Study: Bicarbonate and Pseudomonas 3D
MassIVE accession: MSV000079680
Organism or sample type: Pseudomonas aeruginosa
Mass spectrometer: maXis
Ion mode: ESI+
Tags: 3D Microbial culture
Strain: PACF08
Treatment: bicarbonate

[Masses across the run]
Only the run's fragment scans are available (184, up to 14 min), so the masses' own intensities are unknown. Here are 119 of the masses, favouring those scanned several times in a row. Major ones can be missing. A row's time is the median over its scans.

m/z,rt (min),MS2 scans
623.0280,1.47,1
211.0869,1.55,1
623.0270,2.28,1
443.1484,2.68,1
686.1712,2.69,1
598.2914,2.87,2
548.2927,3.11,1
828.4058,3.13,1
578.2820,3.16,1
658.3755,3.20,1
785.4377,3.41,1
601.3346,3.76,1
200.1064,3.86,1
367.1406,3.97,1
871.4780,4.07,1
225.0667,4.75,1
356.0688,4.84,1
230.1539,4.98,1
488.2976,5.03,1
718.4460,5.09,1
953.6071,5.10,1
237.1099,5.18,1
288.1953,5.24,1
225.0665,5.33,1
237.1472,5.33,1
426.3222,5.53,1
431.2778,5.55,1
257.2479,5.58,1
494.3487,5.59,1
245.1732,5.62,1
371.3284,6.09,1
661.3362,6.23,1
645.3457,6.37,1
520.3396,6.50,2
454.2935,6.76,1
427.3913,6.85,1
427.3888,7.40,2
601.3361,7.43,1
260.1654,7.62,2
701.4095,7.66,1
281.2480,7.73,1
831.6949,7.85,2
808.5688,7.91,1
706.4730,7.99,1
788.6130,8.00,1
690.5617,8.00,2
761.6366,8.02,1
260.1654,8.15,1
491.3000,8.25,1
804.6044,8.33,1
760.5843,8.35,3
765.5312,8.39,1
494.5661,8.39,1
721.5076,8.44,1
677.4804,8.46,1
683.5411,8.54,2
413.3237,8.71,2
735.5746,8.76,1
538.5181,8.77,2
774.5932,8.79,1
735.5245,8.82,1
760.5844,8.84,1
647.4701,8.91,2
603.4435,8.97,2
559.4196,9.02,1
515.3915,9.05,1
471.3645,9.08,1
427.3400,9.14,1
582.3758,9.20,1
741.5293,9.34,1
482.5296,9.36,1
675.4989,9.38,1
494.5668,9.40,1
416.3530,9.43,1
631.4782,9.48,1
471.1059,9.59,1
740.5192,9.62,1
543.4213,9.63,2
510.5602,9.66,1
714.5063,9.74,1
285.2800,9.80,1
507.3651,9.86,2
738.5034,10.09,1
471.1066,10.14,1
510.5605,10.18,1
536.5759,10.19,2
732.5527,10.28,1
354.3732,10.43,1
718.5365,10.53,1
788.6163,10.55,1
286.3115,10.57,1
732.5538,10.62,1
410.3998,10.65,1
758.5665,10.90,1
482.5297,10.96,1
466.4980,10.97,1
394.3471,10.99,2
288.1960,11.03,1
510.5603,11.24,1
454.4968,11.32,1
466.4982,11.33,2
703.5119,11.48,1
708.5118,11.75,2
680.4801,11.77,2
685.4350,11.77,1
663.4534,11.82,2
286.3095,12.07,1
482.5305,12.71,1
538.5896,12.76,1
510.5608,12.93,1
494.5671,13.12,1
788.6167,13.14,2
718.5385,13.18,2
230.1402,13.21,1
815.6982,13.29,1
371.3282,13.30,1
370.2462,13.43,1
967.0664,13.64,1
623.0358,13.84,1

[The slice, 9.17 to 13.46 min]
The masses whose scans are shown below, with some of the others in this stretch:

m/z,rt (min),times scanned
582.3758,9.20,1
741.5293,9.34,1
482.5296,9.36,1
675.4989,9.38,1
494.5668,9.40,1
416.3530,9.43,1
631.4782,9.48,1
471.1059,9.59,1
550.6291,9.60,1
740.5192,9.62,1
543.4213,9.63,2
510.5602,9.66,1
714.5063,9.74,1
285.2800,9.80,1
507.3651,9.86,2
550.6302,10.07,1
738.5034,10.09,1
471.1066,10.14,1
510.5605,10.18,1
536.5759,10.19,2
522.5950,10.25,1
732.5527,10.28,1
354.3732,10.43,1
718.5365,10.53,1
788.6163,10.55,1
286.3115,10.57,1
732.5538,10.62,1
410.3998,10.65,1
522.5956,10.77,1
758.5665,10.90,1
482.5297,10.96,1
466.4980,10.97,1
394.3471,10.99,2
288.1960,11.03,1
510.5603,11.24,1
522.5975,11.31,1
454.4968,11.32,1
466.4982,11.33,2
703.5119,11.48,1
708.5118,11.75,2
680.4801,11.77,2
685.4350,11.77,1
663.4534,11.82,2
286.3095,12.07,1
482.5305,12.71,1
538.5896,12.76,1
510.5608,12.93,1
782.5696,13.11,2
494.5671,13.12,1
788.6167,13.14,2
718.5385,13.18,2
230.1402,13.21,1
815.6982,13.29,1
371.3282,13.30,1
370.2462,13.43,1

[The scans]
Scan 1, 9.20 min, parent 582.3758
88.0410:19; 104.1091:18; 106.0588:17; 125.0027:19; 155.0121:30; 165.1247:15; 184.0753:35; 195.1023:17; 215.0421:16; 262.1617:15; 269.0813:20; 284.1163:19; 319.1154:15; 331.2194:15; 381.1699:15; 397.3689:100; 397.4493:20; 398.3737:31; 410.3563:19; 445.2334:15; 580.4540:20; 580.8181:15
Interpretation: Best ion formula, uncertain: C28H57NO9P+.

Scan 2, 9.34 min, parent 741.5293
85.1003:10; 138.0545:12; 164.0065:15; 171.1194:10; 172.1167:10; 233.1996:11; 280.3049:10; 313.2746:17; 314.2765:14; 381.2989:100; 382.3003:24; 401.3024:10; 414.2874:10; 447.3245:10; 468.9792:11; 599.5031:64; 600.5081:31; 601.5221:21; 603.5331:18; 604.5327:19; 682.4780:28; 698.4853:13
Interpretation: Small ions: 85.1003 C6H13+.

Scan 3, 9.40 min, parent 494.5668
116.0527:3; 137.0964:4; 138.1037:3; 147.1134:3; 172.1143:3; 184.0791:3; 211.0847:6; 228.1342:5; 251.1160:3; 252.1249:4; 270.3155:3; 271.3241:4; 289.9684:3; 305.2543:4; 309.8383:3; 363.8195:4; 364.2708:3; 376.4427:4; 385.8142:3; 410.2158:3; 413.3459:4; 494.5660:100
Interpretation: Best ion formula, uncertain: C34H72N+. A better scan would help confirm this.

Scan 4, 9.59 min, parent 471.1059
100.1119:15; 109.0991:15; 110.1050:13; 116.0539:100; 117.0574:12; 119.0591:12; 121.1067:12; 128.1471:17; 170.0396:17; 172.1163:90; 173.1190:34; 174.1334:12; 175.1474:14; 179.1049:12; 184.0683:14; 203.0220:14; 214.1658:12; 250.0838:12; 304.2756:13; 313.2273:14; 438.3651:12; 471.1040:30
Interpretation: Ranked ion formulas (unconfirmed): C19H23N2O10S+, score 0.15. Small ions: 174.1334 C6H16N5O+, 100.1119 C6H14N+.

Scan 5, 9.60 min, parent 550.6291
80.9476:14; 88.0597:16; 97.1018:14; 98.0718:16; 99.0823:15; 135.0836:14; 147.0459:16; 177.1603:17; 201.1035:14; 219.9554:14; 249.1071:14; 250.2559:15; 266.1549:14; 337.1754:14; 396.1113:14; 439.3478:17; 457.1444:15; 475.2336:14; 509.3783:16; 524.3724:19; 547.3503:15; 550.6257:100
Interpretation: Best ion formula, uncertain: C38H80N+. A better scan would help confirm this. Some main peaks are unassigned, so the spectrum may be mixed.

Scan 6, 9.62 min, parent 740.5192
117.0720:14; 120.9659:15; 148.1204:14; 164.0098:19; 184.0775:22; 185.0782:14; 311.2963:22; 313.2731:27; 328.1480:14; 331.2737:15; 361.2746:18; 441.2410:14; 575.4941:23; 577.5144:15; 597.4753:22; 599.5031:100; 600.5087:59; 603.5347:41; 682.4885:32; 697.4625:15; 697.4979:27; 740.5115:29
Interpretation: Best ion formula, uncertain: C41H75NO8P+. Confidence 0.81.
Fragment ions:
- 697.4979 C39H72NO7P+•
- 697.4625 C38H68NO8P+•
- 682.4885 C39H71O7P+•
- 603.5347 C39H71O4+ loss of C2H4NO4P
- 600.5087 C35H71NO4P+ loss of C6H4O4
- 599.5031 C39H67O4+ loss of C2H8NO4P
- 441.2410 C23H38O6P+
- 361.2746 C23H37O3+
- 313.2731 C19H37O3+
- 311.2963 C20H39O2+
- 164.0098 C4H7NO4P+

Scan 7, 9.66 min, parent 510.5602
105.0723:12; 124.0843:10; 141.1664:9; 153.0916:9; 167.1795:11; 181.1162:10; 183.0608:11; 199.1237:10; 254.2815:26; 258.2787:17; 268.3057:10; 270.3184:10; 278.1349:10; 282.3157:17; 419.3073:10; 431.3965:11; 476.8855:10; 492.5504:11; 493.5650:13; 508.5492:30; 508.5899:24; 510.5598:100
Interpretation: Best ion formula, uncertain: C34H72NO+.

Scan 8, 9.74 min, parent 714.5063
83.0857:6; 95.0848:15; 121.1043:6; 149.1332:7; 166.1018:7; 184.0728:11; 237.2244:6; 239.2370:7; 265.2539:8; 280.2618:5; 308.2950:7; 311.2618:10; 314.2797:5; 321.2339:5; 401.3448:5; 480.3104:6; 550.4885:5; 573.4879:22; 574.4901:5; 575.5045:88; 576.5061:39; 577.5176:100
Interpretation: Best ion formula, uncertain: C39H73NO8P+. Confidence 0.82.
Fragment ions:
- 577.5176 C37H69O4+ loss of C2H4NO4P
- 575.5045 C37H67O4+ loss of C2H6NO4P
- 573.4879 C37H65O4+ loss of C2H8NO4P
- 480.3104 C23H47NO7P+
- 311.2618 C22H33N+•
- 308.2950 C20H38NO+
- 280.2618 C18H34NO+
- 265.2539 C18H33O+
- 239.2370 C16H31O+
- 184.0728 C5H15NO4P+
- 149.1332 C11H17+
- 95.0848 C7H11+
- 83.0857 C6H11+

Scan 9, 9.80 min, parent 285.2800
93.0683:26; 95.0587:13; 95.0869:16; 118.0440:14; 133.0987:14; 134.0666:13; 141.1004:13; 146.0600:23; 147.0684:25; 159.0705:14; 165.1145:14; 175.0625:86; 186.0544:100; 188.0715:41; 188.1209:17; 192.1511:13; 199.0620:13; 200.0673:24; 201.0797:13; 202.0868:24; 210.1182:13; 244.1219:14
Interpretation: Unassigned.

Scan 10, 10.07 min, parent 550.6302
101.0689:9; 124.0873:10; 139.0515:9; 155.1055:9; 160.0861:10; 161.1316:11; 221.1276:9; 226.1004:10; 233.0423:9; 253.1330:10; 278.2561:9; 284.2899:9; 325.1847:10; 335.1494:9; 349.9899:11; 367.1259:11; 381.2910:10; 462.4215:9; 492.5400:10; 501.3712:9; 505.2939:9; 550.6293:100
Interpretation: Best ion formula, uncertain: C38H80N+. A better scan would help confirm this.

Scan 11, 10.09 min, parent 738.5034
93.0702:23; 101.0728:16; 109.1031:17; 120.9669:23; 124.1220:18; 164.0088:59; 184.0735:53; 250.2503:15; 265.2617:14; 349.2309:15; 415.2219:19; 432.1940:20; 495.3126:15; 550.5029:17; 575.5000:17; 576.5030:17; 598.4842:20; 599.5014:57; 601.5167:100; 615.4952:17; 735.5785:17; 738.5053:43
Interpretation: Best ion formula, uncertain: C39H74NNaO8P+. Another ion of the same compound would help confirm this. Confidence 0.82.
Fragment ions:
- 738.5053 precursor
- 615.4952 C37H68NaO5+ loss of C2H6NO3P
- 601.5167 C37H70NaO4+ loss of C2H4NO4P
- 599.5014 C37H68NaO4+ loss of C2H6NO4P
- 250.2503 C15H33NNa+
- 164.0088 C2H8NNaO4P+
- 93.0702 C7H9+

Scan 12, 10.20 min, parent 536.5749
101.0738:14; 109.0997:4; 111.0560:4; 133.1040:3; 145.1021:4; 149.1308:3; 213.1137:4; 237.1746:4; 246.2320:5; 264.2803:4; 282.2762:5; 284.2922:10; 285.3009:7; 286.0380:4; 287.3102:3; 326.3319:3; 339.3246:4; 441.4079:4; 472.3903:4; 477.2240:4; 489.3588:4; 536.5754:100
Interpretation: Best ion formula, uncertain: C36H74NO+. A better scan would help confirm this.

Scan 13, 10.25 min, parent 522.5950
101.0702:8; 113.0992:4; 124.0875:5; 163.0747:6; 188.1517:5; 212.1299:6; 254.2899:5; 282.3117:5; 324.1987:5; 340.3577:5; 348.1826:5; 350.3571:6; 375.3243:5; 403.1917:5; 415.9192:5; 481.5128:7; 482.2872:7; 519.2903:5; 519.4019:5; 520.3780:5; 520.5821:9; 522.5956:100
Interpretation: Best ion formula, uncertain: C36H76N+. A better scan would help confirm this.

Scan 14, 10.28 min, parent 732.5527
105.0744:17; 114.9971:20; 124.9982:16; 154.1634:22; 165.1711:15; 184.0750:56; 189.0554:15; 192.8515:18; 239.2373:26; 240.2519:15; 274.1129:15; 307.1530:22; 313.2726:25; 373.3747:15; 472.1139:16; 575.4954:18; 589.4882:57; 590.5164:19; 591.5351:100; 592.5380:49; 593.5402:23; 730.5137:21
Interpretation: Best ion formula, uncertain: C40H79NO8P+.

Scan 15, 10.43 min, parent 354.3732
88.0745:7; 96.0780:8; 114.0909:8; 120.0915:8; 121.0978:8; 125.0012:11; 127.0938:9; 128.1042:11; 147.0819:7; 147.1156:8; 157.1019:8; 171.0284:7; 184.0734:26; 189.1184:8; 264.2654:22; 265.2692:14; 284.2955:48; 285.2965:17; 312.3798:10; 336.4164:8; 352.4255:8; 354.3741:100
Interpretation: Small ions: 88.0745 C4H10NO+.

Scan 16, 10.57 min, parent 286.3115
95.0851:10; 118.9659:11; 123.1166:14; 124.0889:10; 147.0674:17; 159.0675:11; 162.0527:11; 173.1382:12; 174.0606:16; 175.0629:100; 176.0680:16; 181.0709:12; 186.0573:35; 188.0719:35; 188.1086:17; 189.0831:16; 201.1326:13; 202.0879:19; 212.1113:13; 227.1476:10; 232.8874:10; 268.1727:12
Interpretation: Not annotated.

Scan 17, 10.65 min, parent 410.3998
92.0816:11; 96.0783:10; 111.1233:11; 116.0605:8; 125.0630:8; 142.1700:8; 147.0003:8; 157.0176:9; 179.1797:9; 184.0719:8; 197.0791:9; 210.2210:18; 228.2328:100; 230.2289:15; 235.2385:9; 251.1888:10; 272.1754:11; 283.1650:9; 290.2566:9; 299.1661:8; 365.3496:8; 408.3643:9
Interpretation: Best ion formula, uncertain: C26H52NO2+. Confidence 0.87.
Fragment ions:
- 228.2328 C14H30NO+ loss of C12H22O
- 210.2210 C14H28N+
- 179.1797 C13H23+

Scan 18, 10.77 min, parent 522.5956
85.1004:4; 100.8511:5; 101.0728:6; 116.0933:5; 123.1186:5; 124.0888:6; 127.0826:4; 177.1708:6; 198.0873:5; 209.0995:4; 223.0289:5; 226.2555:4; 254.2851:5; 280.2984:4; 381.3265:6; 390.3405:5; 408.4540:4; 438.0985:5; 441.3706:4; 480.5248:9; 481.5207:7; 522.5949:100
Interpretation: Best ion formula, uncertain: C36H76N+. A better scan would help confirm this.

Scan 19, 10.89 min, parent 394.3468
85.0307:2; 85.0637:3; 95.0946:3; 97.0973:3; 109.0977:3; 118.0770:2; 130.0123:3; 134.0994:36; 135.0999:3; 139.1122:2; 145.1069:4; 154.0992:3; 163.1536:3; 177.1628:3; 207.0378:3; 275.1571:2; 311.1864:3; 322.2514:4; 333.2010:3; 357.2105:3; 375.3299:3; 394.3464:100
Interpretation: Best ion formula, uncertain: C28H44N+.

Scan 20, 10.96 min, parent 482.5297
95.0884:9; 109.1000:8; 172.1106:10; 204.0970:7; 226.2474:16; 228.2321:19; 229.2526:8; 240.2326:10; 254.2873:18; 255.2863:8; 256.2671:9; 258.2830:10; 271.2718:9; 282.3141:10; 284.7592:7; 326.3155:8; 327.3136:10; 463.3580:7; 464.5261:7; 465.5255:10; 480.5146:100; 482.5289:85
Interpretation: Best ion formula, uncertain: C32H68NO+. A better scan would help confirm this.

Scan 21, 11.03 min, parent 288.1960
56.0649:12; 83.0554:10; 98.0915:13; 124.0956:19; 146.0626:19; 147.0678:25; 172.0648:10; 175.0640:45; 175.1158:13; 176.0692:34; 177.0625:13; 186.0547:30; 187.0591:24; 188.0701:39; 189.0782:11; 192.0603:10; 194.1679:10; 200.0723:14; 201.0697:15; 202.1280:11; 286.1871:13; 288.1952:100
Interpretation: Ion formula C18H26NO2+; adduct and structure open.

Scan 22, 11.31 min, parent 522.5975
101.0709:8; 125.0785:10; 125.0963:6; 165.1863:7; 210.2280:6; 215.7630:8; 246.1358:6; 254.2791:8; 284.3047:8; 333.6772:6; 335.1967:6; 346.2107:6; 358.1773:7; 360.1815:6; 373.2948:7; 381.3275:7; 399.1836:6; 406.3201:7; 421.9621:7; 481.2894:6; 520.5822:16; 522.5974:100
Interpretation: Best ion formula, uncertain: C36H76N+.

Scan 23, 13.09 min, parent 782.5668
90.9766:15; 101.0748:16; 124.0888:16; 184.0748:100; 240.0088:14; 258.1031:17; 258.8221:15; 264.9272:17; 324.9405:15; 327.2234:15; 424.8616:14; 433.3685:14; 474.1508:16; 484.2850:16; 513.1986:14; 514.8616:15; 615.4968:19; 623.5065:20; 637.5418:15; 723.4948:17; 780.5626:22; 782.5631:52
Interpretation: A weak lead: PC 36:4, C44H80NO8P, [M+H]+. Confidence 0.62.
Fragment ions:
- 782.5631 precursor
- 723.4948 C41H72O8P+ loss of C3H9N
- 623.5065 C41H67O4+
- 615.4968 C39H67O5+ loss of C5H14NO3P
- 484.2850 C25H43NO6P+
- 433.3685 C28H49O3+
- 184.0748 C12H10NO+

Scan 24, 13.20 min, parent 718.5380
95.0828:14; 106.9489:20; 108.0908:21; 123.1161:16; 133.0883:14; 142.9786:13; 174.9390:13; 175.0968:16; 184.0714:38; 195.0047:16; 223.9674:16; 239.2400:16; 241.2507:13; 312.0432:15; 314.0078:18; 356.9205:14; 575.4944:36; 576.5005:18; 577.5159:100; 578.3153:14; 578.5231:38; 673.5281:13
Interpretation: Ion formula C39H77NO8P+; adduct and structure open.

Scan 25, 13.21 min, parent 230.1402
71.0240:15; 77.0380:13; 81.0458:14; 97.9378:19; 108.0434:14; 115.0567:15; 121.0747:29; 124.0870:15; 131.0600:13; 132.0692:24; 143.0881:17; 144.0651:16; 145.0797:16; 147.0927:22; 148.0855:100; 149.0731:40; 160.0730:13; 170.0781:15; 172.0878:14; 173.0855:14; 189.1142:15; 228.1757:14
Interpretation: Best ion formula, uncertain: C12H16N5+. The call may need more than this one scan. Confidence 0.80.
Ranked candidates for C12H15N5 [M+H]+:
- Cc1cc(Nc2cc(C)nc(C)n2)nc(C)n1: 27%
- something else: 73%
Fragment ions:
- 189.1142 C10H13N4+ loss of C2H3N
- 172.0878 C10H10N3+ loss of C2H6N2
- 160.0730 C8H8N4+•
- 148.0855 C8H10N3+ loss of C4H6N2
- 147.0927 C9H11N2+ loss of C3H5N3
- 132.0692 C8H8N2+•
- 131.0600 C8H7N2+ loss of C4H9N3
- 124.0870 C6H10N3+ loss of C6H6N2
- 121.0747 C7H9N2+ loss of C5H7N3
- 108.0434 C4H4N4+•
- 81.0458 C4H5N2+ loss of C8H11N3
- 77.0380 C6H5+ loss of C6H11N5

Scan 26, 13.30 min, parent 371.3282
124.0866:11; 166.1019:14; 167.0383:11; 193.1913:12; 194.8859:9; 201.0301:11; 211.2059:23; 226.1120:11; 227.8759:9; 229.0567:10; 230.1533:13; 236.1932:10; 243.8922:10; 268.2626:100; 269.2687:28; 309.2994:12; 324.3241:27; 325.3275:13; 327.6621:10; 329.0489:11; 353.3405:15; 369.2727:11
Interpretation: Ranked ion formulas (unconfirmed): C21H43N2O3+, score 0.18.

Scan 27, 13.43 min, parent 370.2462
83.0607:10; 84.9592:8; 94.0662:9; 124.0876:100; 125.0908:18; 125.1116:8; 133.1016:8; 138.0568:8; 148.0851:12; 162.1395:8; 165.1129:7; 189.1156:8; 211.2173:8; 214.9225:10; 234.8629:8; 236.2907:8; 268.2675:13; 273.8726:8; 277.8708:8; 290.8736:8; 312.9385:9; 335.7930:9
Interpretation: Small ions: 133.1016 C10H13+, 94.0662 C6H8N+, 83.0607 C4H7N2+.

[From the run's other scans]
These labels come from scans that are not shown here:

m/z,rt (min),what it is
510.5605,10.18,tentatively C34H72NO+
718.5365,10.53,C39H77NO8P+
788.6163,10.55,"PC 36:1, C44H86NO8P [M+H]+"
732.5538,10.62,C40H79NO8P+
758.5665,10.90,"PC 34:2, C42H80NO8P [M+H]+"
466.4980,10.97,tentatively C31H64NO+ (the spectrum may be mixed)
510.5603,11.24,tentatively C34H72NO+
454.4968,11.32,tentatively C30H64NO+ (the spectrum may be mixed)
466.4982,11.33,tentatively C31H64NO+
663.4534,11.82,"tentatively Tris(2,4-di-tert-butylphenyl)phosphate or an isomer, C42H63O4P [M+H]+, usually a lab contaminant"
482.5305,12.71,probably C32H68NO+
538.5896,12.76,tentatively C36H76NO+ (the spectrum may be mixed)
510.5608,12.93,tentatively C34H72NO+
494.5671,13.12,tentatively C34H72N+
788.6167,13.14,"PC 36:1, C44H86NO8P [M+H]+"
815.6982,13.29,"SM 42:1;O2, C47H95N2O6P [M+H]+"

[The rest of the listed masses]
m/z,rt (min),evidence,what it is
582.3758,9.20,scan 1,tentatively C28H57NO9P+
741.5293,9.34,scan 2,unknown
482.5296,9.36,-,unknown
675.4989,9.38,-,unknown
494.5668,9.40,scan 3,tentatively C34H72N+
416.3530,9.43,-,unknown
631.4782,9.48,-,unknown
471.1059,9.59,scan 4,unknown
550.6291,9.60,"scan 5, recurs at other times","tentatively C38H80N+ (the spectrum may be mixed) (perhaps background, or a peak's tail)"
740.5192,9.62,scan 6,tentatively C41H75NO8P+
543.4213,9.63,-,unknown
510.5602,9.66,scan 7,tentatively C34H72NO+
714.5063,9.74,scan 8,tentatively C39H73NO8P+
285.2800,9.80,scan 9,unknown
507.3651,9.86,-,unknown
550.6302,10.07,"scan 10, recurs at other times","tentatively C38H80N+ (perhaps background, or a peak's tail)"
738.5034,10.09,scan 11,tentatively C39H74NNaO8P+
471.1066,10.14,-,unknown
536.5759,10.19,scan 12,tentatively C36H74NO+
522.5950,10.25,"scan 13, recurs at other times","tentatively C36H76N+ (perhaps background, or a peak's tail)"
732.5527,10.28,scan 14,tentatively C40H79NO8P+
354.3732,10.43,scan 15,unknown
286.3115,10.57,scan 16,unknown
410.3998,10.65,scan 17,tentatively C26H52NO2+
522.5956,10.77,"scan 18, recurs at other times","tentatively C36H76N+ (perhaps background, or a peak's tail)"
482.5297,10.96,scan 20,tentatively C32H68NO+
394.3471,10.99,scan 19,tentatively C28H44N+
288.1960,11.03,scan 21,probably C18H26NO2+
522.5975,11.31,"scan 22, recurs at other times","tentatively C36H76N+ (perhaps background, or a peak's tail)"
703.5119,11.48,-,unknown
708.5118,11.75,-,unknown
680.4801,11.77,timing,"probably [M+NH4]+ of the molecule that gives 663.4534 (tentatively Tris(2,4-di-tert-butylphenyl)phosphate or an isomer), usually a lab contaminant"
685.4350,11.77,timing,"probably [M+Na]+ of the molecule that gives 663.4534 (tentatively Tris(2,4-di-tert-butylphenyl)phosphate or an isomer), usually a lab contaminant"
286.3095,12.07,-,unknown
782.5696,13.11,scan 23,"tentatively PC 36:4, C44H80NO8P [M+H]+"
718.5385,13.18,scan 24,probably C39H77NO8P+
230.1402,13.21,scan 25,tentatively C12H16N5+
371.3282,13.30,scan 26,unknown
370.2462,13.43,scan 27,unknown

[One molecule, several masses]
- At 11.82 min, 3 masses probably come from one molecule, tentatively Tris(2,4-di-tert-butylphenyl)phosphate or an isomer (C42H63O4P), usually a lab contaminant: 663.4534 [M+H]+, 685.4350 [M+Na]+ and 680.4801 [M+NH4]+.